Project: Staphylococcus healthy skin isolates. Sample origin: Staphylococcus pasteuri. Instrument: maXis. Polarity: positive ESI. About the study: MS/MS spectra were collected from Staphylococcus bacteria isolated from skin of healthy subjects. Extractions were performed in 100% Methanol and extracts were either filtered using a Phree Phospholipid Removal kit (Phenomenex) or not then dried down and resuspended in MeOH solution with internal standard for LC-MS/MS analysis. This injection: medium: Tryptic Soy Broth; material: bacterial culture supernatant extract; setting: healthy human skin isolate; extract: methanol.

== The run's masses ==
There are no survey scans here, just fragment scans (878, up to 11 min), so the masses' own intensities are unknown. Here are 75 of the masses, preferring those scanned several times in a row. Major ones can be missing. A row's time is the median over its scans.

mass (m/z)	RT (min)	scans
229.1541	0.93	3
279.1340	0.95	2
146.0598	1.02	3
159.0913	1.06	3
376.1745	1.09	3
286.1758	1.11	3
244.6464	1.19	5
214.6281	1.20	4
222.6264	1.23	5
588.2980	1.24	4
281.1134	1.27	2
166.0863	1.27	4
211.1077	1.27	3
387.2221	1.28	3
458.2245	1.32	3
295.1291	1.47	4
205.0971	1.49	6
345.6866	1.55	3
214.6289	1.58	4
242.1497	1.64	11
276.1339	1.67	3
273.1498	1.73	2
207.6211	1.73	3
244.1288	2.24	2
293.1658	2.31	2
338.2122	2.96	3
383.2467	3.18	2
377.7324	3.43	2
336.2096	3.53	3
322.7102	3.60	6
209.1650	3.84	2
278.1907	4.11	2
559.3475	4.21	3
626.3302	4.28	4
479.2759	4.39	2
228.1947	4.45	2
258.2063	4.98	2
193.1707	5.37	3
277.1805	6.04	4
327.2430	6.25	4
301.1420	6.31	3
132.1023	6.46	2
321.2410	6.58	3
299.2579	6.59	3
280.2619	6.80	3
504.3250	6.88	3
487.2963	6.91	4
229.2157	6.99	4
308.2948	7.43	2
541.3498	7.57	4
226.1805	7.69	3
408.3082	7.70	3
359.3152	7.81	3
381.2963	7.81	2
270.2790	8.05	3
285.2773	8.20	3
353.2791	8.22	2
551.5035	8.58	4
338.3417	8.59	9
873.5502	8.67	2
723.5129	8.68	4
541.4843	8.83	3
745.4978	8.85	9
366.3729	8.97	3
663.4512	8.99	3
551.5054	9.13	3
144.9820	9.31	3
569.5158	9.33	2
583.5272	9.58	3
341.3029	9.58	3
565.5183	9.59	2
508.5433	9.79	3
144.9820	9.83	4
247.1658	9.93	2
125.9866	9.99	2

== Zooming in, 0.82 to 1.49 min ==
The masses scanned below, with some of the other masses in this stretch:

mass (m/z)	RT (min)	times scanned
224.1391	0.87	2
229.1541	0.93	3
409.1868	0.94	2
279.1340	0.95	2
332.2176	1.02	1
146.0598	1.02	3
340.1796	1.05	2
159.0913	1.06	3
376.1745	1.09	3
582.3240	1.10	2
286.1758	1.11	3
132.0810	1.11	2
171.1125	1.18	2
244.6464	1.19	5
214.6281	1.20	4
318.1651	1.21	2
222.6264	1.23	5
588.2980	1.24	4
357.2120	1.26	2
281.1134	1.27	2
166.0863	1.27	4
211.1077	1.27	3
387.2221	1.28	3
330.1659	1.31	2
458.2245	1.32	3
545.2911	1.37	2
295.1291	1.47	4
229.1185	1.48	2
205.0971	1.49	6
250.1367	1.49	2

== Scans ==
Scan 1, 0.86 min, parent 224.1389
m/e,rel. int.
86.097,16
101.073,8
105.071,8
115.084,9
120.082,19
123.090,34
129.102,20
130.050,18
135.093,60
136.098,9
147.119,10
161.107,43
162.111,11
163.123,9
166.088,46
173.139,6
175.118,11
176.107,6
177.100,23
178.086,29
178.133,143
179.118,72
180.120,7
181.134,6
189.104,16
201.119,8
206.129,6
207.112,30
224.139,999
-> Ion C11H18N3O2+, likely [M+H]+ of C11H17N3O2; structure open. Confidence 0.73. Likely class: Carboxylic acids and derivatives.
Fragment ions: 86.097 C5H12N+; 105.071 C8H9+; 120.082 C8H10N+; 123.090 C7H11N2+; 129.102 C6H13N2O+ (loss of C5H5NO); 135.093 C8H11N2+ (loss of C3H7NO2); 161.107 C10H13N2+ (loss of CH5NO2); 163.123 C10H15N2+ (loss of CH3NO2); 178.086 C10H12NO2+ (loss of CH6N2); 178.133 C10H16N3+ (loss of CH2O2); 179.118 C10H15N2O+ (loss of CH3NO); 181.134 C10H17N2O+ (loss of HNCO); 189.104 C11H13N2O+ (loss of H2O + NH3); 206.129 C11H16N3O+ (loss of H2O); 207.112 C11H15N2O2+ (loss of NH3); 224.139 precursor

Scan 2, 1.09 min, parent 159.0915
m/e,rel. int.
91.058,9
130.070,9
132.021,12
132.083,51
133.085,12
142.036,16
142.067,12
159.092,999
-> The ion is C10H11N2+. A better scan would help confirm this.

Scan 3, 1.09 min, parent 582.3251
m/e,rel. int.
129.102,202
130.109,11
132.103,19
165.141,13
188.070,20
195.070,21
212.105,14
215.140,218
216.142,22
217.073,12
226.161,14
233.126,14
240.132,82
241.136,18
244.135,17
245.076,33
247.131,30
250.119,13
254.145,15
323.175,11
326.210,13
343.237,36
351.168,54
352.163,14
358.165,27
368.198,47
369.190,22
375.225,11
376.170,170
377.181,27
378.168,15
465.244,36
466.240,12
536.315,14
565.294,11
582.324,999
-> Ion C26H44N7O8+, likely [M+H]+ of C26H43N7O8; structure open. Confidence 0.83.
Fragment ions: 129.102 C6H13N2O+; 132.103 C6H14NO2+; 212.105 C14H14NO+; 215.140 C10H19N2O3+; 250.119 C12H16N3O3+; 254.145 C7H20N5O5+; 351.168 C16H23N4O5+; 352.163 C15H22N5O5+; 536.315 C25H42N7O6+ (loss of CH2O2); 565.294 C26H41N6O8+ (loss of NH3); 582.324 precursor
Structure candidates for C26H43N7O8 [M+H]+, most likely first: CC(C)C(NC(=O)C1CCCN1C(=O)C(CCCCN)NC(=O)C(CCC(N)=O)NC(=O)C1CCC(=O)N1)C(=O)O (in silico) (0.15); not listed (0.85)

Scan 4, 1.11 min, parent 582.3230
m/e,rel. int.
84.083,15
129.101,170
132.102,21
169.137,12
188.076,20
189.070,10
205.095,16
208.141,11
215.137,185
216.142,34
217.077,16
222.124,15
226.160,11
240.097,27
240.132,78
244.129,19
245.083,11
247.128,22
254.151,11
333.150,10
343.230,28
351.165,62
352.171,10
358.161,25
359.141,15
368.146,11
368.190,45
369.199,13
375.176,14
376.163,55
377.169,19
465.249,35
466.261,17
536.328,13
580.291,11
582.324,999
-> Ion C26H44N7O8+, likely [M+H]+ of C26H43N7O8; structure open. Confidence 0.93.
Fragment ions: 129.101 C6H13N2O+; 132.102 C6H14NO2+; 188.076 C5H10N5O3+; 189.070 C15H9+; 208.141 C6H18N5O3+; 222.124 C11H16N3O2+; 359.141 C15H23N2O8+; 368.146 C16H22N3O7+; 376.163 C17H22N5O5+; 582.324 precursor
Structure candidates for C26H43N7O8 [M+H]+, most likely first: CC(C)C(NC(=O)C1CCCN1C(=O)C(CCCCN)NC(=O)C(CCC(N)=O)NC(=O)C1CCC(=O)N1)C(=O)O (in silico) (0.17); not listed (0.83)

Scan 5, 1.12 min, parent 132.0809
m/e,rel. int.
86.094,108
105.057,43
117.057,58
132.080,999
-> The ion is C9H10N+. A better scan would help confirm this.

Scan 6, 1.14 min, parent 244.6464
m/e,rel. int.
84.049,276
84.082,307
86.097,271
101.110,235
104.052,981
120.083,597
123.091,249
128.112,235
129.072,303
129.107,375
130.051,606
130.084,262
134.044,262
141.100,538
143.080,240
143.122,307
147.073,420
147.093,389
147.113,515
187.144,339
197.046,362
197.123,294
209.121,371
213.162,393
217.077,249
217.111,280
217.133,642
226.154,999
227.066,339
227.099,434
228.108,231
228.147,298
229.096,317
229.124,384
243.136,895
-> Unassigned.

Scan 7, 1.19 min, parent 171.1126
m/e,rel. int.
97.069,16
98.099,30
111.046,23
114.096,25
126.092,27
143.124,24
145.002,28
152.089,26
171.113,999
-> The ion is C8H15N2O2+. A better scan would help confirm this.

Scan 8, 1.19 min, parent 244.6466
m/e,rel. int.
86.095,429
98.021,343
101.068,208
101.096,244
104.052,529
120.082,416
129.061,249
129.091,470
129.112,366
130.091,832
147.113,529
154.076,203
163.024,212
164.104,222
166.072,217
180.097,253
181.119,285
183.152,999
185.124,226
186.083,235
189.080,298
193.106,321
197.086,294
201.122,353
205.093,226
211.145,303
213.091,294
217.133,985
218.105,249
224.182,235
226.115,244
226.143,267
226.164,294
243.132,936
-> Unassigned.

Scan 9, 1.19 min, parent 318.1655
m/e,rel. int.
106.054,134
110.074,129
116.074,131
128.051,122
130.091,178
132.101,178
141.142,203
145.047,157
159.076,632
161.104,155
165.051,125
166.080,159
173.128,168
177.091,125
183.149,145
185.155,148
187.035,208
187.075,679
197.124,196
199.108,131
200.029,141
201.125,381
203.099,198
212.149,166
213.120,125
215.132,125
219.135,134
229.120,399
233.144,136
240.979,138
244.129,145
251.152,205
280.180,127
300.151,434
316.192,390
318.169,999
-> Ion formula probably C13H24N3O6+. A better scan would help confirm this. Confidence 0.74.
Fragment ions: 128.051 C9H6N+; 132.101 C6H14NO2+; 159.076 C6H11N2O3+; 165.051 C4H9N2O5+; 166.080 C4H12N3O4+; 173.128 C8H17N2O2+; 177.091 C11H13O2+; 183.149 C10H19N2O+; 185.155 C11H21O2+; 187.035 C6H7N2O5+; 187.075 C12H11O2+; 199.108 C9H15N2O3+; 201.125 C9H17N2O3+; 219.135 C9H19N2O4+ (loss of C4H5NO2); 229.120 C10H17N2O4+ (loss of C3H7NO2); 244.129 C10H18N3O4+ (loss of C3H6O2); 300.151 C13H22N3O5+ (loss of H2O); 318.169 precursor
Structure candidates for C13H23N3O6 [M+H]+, most likely first: Glu-Gly-Ile, CCC(C)C(NC(=O)CNC(=O)C(N)CCC(=O)O)C(=O)O (0.11); Glu-Gly-Leu, CC(C)CC(NC(=O)CNC(=O)C(N)CCC(=O)O)C(=O)O (0.03); not listed (0.86)

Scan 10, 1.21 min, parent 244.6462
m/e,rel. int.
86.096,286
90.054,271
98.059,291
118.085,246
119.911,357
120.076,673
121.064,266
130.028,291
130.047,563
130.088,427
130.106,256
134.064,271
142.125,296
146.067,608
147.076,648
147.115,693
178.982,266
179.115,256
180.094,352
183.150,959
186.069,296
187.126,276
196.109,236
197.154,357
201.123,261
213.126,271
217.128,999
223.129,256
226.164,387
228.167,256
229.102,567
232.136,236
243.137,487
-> Unknown.

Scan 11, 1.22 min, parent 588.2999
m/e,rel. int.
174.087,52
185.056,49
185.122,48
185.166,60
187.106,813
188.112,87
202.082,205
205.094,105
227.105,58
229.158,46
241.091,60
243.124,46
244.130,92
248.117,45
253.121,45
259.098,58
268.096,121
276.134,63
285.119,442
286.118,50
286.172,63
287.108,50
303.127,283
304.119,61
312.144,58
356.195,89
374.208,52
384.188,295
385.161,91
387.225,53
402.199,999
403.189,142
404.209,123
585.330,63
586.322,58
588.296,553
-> Ion formula probably C24H42N7O10+. Confidence 0.78.
Fragment ions: 174.087 C6H12N3O3+; 185.166 C10H21N2O+; 187.106 C8H15N2O3+; 229.158 C16H21O+; 248.117 C16H14N3+; 276.134 C14H18N3O3+; 286.118 C15H16N3O3+; 374.208 C20H28N3O4+; 588.296 precursor

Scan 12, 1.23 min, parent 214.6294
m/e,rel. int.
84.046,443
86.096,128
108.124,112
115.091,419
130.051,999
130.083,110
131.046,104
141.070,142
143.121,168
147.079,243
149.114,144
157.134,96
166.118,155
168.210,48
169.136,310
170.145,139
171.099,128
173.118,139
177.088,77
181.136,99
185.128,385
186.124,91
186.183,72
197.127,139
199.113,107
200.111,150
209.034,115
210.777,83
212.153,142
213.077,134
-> Not annotated.

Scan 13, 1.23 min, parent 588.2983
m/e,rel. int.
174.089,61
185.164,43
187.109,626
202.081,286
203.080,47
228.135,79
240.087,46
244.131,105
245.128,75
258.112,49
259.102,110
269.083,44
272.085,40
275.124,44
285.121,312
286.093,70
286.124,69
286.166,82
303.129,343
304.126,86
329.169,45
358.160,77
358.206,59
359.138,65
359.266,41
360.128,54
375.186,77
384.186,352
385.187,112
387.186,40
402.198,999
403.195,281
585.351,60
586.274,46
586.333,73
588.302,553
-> Ion formula probably C24H42N7O10+. Confidence 0.78.
Fragment ions: 185.164 C10H21N2O+; 187.109 C8H15N2O3+; 245.128 C14H17N2O2+; 359.138 C10H23N4O10+; 588.302 precursor

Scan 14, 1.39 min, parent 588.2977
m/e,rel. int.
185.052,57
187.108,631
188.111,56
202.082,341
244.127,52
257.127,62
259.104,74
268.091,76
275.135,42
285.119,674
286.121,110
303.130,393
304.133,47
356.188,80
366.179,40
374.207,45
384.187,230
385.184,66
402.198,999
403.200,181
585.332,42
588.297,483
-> Ion formula probably C24H42N7O10+. Confidence 0.78. Likely class: Carboxylic acids and derivatives.
Fragment ions: 187.108 C8H15N2O3+; 275.135 C10H19N4O5+; 588.297 precursor

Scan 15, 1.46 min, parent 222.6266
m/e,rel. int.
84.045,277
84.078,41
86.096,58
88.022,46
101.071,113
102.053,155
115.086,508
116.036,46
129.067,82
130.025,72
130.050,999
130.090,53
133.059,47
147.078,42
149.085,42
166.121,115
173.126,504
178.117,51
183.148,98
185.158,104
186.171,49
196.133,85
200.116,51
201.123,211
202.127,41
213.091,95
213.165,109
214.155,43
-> Not annotated.

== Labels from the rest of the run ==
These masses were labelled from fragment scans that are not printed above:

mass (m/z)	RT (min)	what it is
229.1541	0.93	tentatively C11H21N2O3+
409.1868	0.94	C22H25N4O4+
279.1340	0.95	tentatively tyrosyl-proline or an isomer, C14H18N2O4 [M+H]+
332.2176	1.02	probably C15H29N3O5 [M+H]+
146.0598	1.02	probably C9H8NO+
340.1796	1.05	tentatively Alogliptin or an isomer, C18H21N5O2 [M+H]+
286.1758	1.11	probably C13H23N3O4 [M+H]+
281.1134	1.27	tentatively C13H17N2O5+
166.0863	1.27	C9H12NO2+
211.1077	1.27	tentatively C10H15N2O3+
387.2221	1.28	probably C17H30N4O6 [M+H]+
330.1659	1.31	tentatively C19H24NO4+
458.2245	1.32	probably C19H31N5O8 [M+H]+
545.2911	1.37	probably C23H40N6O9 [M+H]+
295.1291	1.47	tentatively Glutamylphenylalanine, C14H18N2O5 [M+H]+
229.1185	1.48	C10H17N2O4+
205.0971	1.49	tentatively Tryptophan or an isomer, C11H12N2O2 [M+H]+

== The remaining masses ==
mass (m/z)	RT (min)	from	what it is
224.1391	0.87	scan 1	probably C11H17N3O2 [M+H]+
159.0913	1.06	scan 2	probably C10H11N2+
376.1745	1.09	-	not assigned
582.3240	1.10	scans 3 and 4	probably C26H43N7O8 [M+H]+
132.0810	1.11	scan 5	probably C9H10N+
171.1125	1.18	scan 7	probably C8H15N2O2+
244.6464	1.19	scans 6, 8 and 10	not assigned
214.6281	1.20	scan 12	not assigned
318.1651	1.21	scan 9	tentatively C13H24N3O6+
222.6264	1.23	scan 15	not assigned
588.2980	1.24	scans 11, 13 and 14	tentatively C24H42N7O10+
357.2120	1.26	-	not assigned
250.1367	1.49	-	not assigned